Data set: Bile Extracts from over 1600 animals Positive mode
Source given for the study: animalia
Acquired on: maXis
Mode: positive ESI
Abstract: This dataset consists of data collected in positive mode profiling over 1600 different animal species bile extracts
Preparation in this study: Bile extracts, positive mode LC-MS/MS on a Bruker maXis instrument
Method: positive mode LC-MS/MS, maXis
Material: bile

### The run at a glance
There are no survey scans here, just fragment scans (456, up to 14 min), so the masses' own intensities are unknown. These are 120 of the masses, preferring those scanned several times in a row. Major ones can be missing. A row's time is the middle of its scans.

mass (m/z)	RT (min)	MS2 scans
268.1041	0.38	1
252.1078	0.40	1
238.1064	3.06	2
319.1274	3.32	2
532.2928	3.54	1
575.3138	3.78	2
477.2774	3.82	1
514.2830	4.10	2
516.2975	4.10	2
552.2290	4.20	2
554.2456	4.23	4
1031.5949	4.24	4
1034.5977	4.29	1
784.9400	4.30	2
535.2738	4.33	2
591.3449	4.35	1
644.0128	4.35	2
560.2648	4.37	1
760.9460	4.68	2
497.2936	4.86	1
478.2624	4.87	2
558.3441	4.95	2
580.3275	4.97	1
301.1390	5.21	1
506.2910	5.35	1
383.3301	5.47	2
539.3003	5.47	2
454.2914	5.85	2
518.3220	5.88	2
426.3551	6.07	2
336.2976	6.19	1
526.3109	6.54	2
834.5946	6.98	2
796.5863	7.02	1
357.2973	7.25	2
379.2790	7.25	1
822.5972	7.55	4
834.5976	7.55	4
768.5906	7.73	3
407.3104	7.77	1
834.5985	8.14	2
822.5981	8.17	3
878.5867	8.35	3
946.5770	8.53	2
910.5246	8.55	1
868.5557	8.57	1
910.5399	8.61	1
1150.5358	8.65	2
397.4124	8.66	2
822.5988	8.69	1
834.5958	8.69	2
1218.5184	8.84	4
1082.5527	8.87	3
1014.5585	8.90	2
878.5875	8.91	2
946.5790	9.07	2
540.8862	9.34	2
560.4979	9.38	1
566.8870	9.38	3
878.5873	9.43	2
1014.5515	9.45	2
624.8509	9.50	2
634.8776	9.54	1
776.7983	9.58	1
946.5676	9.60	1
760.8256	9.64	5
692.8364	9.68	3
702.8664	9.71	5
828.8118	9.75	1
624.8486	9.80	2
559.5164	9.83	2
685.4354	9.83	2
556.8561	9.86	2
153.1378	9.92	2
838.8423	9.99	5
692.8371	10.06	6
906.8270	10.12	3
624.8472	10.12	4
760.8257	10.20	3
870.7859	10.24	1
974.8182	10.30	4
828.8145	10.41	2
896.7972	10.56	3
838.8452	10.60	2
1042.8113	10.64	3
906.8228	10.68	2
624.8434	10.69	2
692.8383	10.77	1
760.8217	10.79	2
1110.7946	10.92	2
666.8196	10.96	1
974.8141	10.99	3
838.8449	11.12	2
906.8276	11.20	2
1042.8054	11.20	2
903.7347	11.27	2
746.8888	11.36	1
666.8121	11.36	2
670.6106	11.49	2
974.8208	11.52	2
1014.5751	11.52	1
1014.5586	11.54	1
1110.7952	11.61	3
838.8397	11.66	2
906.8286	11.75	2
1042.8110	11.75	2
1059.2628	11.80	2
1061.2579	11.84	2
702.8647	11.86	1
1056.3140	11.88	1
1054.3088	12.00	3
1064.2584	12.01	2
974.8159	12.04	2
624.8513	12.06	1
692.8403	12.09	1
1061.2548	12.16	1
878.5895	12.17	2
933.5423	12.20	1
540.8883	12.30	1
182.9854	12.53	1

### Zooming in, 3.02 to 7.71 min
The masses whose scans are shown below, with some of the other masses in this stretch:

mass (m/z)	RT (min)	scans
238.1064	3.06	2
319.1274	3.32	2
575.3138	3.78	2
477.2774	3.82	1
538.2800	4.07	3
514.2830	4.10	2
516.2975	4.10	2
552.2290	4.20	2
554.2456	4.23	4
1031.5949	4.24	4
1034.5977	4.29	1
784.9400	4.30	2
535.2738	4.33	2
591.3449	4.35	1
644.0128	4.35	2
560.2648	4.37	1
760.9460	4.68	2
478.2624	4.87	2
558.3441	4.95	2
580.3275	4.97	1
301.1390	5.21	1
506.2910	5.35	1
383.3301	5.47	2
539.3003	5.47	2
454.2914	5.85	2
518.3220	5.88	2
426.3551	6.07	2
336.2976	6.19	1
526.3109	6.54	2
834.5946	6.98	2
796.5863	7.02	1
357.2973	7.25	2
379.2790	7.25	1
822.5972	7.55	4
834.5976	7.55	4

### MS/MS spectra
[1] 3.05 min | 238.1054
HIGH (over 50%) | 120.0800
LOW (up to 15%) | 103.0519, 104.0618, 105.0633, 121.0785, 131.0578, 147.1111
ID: Likely N-lactoyl-phenylalanine, CC(O)C(=O)NC(Cc1ccccc1)C(=O)O (C12H15NO4, [M+H]+). Estimated probability 0.89.
Chance of each structure for C12H15NO4 [M+H]+: N-lactoyl-phenylalanine, CC(O)C(=O)NC(Cc1ccccc1)C(=O)O: 0.89; other: 0.11
Fragment ions: 120.0800 = C8H10N+ phenylalanine immonium

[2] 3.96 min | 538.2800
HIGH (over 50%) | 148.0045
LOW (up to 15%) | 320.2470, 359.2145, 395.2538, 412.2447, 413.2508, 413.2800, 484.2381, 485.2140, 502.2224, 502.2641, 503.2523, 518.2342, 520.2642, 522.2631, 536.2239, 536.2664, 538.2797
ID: Likely formula C26H45NO7S ([M+Na]+, ion C26H45NNaO7S+). Estimated probability 0.98. Class: Steroids and steroid derivatives.
Chance of each structure for C26H45NO7S [M+Na]+: taurohyocholic acid, CC(CCC(=O)NCCS(=O)(=O)O)C1CCC2C3C(O)C(O)C4CC(O)CCC4(C)C3CCC12C: 0.14; CC(CCC(=O)NCCS(=O)(=O)O)C1CCC2C3C(O)CC4CC(O)CCC4(C)C3(O)CCC12C: 0.07; CC(CCC(=O)NCCS(=O)(=O)O)C1CCC2C3(O)CCC4CC(O)CCC4(C)C3CC(O)C12C: 0.07; Taurocholic acid, CC(CCC(=O)NCCS(=O)(=O)O)C1CCC2C3C(O)CC4CC(O)CCC4(C)C3CC(O)C12C: 0.06; other: 0.66

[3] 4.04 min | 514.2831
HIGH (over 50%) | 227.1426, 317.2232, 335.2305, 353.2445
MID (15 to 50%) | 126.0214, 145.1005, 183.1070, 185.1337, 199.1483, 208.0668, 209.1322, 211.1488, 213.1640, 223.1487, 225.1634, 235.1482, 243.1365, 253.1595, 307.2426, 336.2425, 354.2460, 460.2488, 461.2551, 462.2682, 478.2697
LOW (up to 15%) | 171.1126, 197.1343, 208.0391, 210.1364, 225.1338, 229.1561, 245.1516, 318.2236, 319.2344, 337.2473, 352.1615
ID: Tentatively 7-oxo-taurodeoxycholate, CC(CCC(=O)NCCS(=O)(=O)O)C1CCC2C3C(=O)CC4CC(O)CCC4(C)C3CC(O)C12C (C26H43NO7S, [M+H]+). Estimated probability 0.67. Class: Steroids and steroid derivatives.
Chance of each structure for C26H43NO7S [M+H]+: 7-oxo-taurodeoxycholate, CC(CCC(=O)NCCS(=O)(=O)O)C1CCC2C3C(=O)CC4CC(O)CCC4(C)C3CC(O)C12C: 0.67; other: 0.33
Fragment ions: 126.0214 = C2H8NO3S+; 145.1005 = C11H13+; 185.1337 = C14H17+; 197.1343 = C12H21S+; 199.1483 = C15H19+; 209.1322 = C16H17+; 211.1488 = C16H19+; 213.1640 = C16H21+; 223.1487 = C17H19+; 225.1338 = C9H21O6+; 225.1634 = C17H21+; 227.1426 = C16H19O+; 229.1561 = C16H21O+; 235.1482 = C18H19+; 243.1365 = C16H19O2+; 245.1516 = C16H21O2+; 317.2232 = C24H29+; 353.2445 = C24H33O2+; 460.2488 = C26H38NO4S+ (loss of 3 H2O); 461.2551 = C23H41O7S+ (loss of C3H3N)

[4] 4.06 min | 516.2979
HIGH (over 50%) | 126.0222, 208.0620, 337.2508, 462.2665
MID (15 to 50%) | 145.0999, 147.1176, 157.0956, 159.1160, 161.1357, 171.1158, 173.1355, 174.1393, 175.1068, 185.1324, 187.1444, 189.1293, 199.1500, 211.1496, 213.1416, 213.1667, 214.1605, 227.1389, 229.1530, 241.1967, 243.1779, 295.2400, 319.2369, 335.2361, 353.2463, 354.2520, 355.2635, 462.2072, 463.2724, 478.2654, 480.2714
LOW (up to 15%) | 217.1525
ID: Comes out with scan 2, and the two masses fit one molecule, C26H45NO7S, as [M+Na]+ there and [M+H]+ here. So this ion is probably C26H46NO7S+.
Chance of each structure for C26H45NO7S [M+H]+: taurohyocholic acid, CC(CCC(=O)NCCS(=O)(=O)O)C1CCC2C3C(O)C(O)C4CC(O)CCC4(C)C3CCC12C: 0.10; CC(CCC(=O)NCCS(=O)(=O)O)C1CCC2C3(O)CCC4CC(O)CCC4(C)C3CC(O)C12C: 0.04; other: 0.86
Fragment ions: 126.0222 = C2H8NO3S+; 145.0999 = C11H13+; 147.1176 = C11H15+; 159.1160 = C12H15+; 161.1357 = C9H21S+; 171.1158 = C13H15+; 173.1355 = C10H21S+; 185.1324 = C14H17+; 189.1293 = C10H21OS+; 199.1500 = C12H23S+; 213.1667 = C13H25S+; 243.1779 = C14H27OS+; 335.2361 = C24H31O+; 337.2508 = C24H33O+; 353.2463 = C24H33O2+; 462.2665 = C26H40NO4S+ (loss of 3 H2O)

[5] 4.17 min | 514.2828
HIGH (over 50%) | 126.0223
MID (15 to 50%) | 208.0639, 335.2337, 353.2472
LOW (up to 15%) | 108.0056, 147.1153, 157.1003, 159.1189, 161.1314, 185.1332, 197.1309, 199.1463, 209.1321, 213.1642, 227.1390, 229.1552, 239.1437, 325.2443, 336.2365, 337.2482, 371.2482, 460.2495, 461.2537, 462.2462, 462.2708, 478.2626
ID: Likely formula C26H43NO7S ([M+H]+, ion C26H44NO7S+). Estimated probability 0.77.
Chance of each structure for C26H43NO7S [M+H]+: 7-oxo-taurodeoxycholate, CC(CCC(=O)NCCS(=O)(=O)O)C1CCC2C3C(=O)CC4CC(O)CCC4(C)C3CC(O)C12C: 0.11; CC(CCC(=O)NCCS(=O)(=O)O)C1CCC2C3C(=O)C(O)C4CC(O)CCC4(C)C3CCC12C (in silico): 0.06; other: 0.83
Fragment ions: 126.0223 = C2H8NO3S+; 147.1153 = C11H15+; 157.1003 = C12H13+; 159.1189 = C9H19S+; 161.1314 = C12H17+; 185.1332 = C14H17+; 197.1309 = C15H17+; 199.1463 = C15H19+; 208.0639 = C7H14NO4S+; 209.1321 = C16H17+; 213.1642 = C16H21+; 335.2337 = C24H31O+; 460.2495 = C26H38NO4S+ (loss of 3 H2O); 461.2537 = C23H41O7S+ (loss of C3H3N); 478.2626 = C26H40NO5S+ (loss of 2 H2O)

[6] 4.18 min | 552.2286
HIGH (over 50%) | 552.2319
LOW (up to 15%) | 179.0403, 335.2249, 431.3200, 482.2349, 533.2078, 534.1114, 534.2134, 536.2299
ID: Tentative composition C27H35N3NaO8+. A better scan would help confirm this.

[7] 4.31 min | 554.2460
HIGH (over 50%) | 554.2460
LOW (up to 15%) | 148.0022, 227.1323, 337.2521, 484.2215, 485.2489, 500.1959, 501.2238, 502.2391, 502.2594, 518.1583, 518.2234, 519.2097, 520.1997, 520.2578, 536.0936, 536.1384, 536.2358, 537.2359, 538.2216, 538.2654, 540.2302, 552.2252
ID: Losses from the precursor: H2O to 536.2358, 2 H2O to 518.2234. Tentative formulas, best first: C31H35F3N3OS+, score 0.37. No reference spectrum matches.

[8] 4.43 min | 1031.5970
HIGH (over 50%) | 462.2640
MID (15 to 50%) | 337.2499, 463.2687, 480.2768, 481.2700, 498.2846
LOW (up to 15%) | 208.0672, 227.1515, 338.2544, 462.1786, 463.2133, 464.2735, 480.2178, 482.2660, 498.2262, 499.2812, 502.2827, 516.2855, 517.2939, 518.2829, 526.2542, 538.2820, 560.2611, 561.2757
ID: Tentative composition C52H91N2O14S2+. Estimated probability 0.56.
Fragment ions: 338.2544 = C16H36NO6+; 482.2660 = C32H36NO3+

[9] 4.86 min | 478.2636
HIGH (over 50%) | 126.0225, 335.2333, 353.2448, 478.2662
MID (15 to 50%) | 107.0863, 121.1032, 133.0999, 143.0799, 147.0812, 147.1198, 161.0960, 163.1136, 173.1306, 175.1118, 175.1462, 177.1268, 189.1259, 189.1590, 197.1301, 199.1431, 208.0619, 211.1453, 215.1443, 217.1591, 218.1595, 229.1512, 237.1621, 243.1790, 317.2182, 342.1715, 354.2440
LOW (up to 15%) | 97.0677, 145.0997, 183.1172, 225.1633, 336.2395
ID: Likely formula C26H39NO5S ([M+H]+, ion C26H40NO5S+). Estimated probability 0.89. Class: Steroids and steroid derivatives.
Chance of each structure: CC(CCC(=O)NCCS(=O)(=O)O)C1CCC2C3C=CC4=CC(=O)CCC4(C)C3CCC12C as [M+H]+ (in silico): 0.17; CC(CCC(=O)NCCS(=O)(=O)O)C1CCC2C3C(O)CC4=CC(=O)CCC4(C)C3CCC12C as [M+H-H2O]+: 0.06; other: 0.77
Fragment ions: 107.0863 = C8H11+; 126.0225 = C2H8NO3S+; 133.0999 = C10H13+; 145.0997 = C11H13+; 147.0812 = C10H11O+; 147.1198 = C8H19S+; 161.0960 = C11H13O+; 163.1136 = C8H19OS+; 173.1306 = C13H17+; 175.1118 = C12H15O+; 175.1462 = C13H19+; 177.1268 = C12H17O+; 183.1172 = C14H15+; 189.1259 = C13H17O+; 217.1591 = C15H21O+; 225.1633 = C17H21+; 237.1621 = C18H21+; 243.1790 = C14H27OS+; 335.2333 = C24H31O+; 353.2448 = C24H33O2+; 478.2662 = C26H40NO5S+ precursor

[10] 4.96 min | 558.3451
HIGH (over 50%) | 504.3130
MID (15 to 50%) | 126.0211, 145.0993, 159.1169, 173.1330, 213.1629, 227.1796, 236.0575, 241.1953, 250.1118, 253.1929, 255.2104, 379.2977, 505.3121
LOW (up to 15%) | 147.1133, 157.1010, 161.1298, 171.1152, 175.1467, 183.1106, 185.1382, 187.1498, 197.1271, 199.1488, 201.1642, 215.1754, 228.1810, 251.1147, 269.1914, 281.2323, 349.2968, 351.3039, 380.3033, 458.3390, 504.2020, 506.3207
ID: Tentatively CC(CCCC(C)C1CCC2C3C(O)CC4CC(O)CCC4(C)C3CC(O)C12C)C(=O)NCCS(=O)(=O)O or a related isomer (C29H51NO7S, [M+H]+). Estimated probability 0.51.
Chance of each structure for C29H51NO7S [M+H]+: CC(CCCC(C)C1CCC2C3C(O)CC4CC(O)CCC4(C)C3CC(O)C12C)C(=O)NCCS(=O)(=O)O: 0.27; CC(CCCC(C)C1C(O)CC2C3C(O)CC4CC(O)CCC4(C)C3CCC21C)C(=O)NCCS(=O)(=O)O (in silico): 0.06; CC(CCCC(C)C1CCC2C3C(O)CC4CC(O)CC(O)C4(C)C3CCC12C)C(=O)NCCS(=O)(=O)O: 0.05; other: 0.62
Fragment ions: 126.0211 = C2H8NO3S+; 157.1010 = C12H13+; 159.1169 = C12H15+; 171.1152 = C13H15+; 173.1330 = C13H17+; 175.1467 = C13H19+; 187.1498 = C11H23S+; 199.1488 = C15H19+; 201.1642 = C15H21+; 213.1629 = C16H21+; 227.1796 = C17H23+; 236.0575 = C8H14NO5S+; 241.1953 = C18H25+; 250.1118 = C10H20NO4S+; 253.1929 = C19H25+; 255.2104 = C19H27+; 351.3039 = C26H39+; 379.2977 = C27H39O+; 504.3130 = C29H46NO4S+ (loss of 3 H2O)

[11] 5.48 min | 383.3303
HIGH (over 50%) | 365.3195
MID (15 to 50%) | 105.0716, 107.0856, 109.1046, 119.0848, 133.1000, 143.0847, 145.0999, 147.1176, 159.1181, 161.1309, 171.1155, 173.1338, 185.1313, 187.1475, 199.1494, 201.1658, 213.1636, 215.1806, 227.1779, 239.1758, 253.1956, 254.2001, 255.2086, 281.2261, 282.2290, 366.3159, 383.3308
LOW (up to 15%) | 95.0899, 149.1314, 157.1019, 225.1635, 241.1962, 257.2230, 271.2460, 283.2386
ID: Likely formula C27H46O3 ([M+H-2H2O]+, ion C27H43O+). Estimated probability 0.78. Class: Steroids and steroid derivatives.
Chance of each structure for C27H46O3 [M+H-2H2O]+: CC(C)=CCCC(C)C1CCC2C3C(O)CC4CC(O)CCC4(C)C3CC(O)C12C: 0.11; other: 0.89
Fragment ions: 107.0856 = C8H11+; 119.0848 = C9H11+; 133.1000 = C10H13+; 143.0847 = C11H11+; 145.0999 = C11H13+; 147.1176 = C11H15+; 149.1314 = C11H17+; 157.1019 = C12H13+; 159.1181 = C12H15+; 161.1309 = C12H17+; 171.1155 = C13H15+; 173.1338 = C13H17+; 185.1313 = C14H17+; 187.1475 = C14H19+; 199.1494 = C15H19+; 213.1636 = C16H21+; 215.1806 = C16H23+; 225.1635 = C17H21+; 227.1779 = C17H23+; 241.1962 = C18H25+; 253.1956 = C19H25+; 255.2086 = C19H27+; 281.2261 = C21H29+; 365.3195 = C27H41+ (loss of H2O); 383.3308 = C27H43O+ precursor

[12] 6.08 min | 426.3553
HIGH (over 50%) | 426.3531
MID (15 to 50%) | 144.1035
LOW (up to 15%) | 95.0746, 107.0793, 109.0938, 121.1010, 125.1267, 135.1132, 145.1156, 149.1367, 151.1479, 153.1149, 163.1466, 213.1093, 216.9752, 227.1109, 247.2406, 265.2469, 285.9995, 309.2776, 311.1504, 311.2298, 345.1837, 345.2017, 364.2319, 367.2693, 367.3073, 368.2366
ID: Tentative composition C25H48NO4+. A better scan would help confirm this.

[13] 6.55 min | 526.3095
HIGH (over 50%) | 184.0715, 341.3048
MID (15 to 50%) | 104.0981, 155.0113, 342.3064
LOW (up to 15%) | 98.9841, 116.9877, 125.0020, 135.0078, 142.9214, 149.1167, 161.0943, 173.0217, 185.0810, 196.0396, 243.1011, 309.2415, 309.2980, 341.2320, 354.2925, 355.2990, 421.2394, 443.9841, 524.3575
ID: A weak lead: LPS 18:0, C24H48NO9P, [M+H]+. Estimated probability 0.55.
Fragment ions: 98.9841 = H4O4P+; 149.1167 = C7H17O3+; 161.0943 = C11H13O+; 184.0715 = C5H15NO4P+; 185.0810 = C9H13O4+; 309.2415 = C19H33O3+; 341.2320 = C19H33O5+; 341.3048 = C21H41O3+

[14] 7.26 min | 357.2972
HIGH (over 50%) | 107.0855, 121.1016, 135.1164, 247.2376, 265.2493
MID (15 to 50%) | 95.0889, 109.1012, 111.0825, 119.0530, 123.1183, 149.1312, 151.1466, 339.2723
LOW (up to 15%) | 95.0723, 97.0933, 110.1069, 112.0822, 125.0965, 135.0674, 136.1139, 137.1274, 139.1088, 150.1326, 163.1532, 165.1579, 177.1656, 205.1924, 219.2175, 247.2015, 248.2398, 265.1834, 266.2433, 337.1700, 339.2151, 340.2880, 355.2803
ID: Tentative composition C21H41O4+. A better scan would help confirm this. Some main peaks are unassigned, so the spectrum may be mixed.

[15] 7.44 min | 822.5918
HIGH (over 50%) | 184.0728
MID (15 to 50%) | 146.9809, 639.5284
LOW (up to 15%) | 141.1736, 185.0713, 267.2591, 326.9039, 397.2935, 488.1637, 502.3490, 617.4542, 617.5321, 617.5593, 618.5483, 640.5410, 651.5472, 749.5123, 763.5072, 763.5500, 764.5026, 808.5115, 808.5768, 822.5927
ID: Tentative composition C47H85NO8P+.
Fragment ions: 184.0728 = C5H15NO4P+; 397.2935 = C23H41O5+; 617.4542 = C34H66O7P+; 618.5483 = C39H72NO4+; 651.5472 = C40H76O4P+; 749.5123 = C43H74O8P+ (loss of C4H11N); 808.5768 = C46H83NO8P+ (loss of CH2); 822.5927 = C47H85NO8P+ precursor

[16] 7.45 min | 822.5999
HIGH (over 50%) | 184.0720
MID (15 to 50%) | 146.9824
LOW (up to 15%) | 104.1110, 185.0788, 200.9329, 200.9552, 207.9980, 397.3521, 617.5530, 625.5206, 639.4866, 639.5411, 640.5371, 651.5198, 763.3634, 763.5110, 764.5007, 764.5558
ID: Tentative composition C47H85NO8P+.
Fragment ions: 146.9824 = C4H4O4P+; 184.0720 = C5H15NO4P+; 185.0788 = C9H13O4+; 617.5530 = C40H73O4+; 640.5371 = C38H75NO4P+; 764.5558 = C44H79NO7P+ (loss of C3H6O)

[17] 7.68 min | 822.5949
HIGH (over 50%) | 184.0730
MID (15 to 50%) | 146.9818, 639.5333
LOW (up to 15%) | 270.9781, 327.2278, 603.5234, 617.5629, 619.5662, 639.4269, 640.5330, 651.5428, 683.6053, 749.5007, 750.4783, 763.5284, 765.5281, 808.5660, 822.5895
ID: Tentative composition C47H85NO8P+.
Fragment ions: 184.0730 = C5H15NO4P+; 327.2278 = C15H36O5P+; 619.5662 = C40H75O4+; 651.5428 = C40H76O4P+; 763.5284 = C44H76O8P+ (loss of C3H9N); 822.5895 = C47H85NO8P+ precursor

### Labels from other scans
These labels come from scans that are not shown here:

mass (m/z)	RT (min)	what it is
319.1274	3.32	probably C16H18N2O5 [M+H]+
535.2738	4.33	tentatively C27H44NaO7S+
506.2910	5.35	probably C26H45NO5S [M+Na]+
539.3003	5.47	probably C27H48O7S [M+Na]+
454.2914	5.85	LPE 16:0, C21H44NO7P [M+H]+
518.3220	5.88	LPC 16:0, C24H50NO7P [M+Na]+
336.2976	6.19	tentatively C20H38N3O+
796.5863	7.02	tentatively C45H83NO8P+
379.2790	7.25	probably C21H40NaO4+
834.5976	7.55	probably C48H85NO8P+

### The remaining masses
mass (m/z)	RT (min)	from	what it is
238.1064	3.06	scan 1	likely N-lactoyl-phenylalanine, C12H15NO4 [M+H]+
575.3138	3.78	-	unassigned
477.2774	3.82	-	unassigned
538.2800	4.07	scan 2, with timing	probably [M+Na]+ of the molecule that gives 516.2975 (C26H45NO7S)
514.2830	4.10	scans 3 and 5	tentatively 7-oxo-taurodeoxycholate, C26H43NO7S [M+H]+
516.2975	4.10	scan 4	probably C26H45NO7S [M+H]+
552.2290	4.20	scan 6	tentatively C27H35N3NaO8+
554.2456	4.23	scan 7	unassigned
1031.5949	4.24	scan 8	tentatively C52H91N2O14S2+
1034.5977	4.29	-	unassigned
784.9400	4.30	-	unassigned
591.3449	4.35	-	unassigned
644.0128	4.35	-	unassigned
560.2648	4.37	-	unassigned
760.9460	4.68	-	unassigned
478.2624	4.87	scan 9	probably C26H39NO5S [M+H]+
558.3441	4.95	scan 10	tentatively CC(CCCC(C)C1CCC2C3C(O)CC4CC(O)CCC4(C)C3CC(O)C12C)C(=O)NCCS(=O)(=O)O or an isomer, C29H51NO7S [M+H]+
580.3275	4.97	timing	probably [M+Na]+ of the molecule that gives 558.3441 (C29H51NO7S)
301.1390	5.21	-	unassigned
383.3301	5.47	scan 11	probably C27H46O3 [M+H-2H2O]+
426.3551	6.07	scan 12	tentatively C25H48NO4+
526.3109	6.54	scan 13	tentatively LPS 18:0, C24H48NO9P [M+H]+
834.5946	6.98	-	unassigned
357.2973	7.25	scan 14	tentatively C21H41O4+ (the spectrum may be mixed)
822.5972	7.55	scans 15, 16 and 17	tentatively C47H85NO8P+

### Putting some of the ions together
- At 4.10 min, 2 masses probably come from one molecule, C26H45NO7S: 516.2975 [M+H]+ and 538.2800 [M+Na]+.
- At 4.95 min, 2 masses probably come from one molecule, tentatively CC(CCCC(C)C1CCC2C3C(O)CC4CC(O)CCC4(C)C3CC(O)C12C)C(=O)NCCS(=O)(=O)O or an isomer (C29H51NO7S): 558.3441 [M+H]+ and 580.3275 [M+Na]+.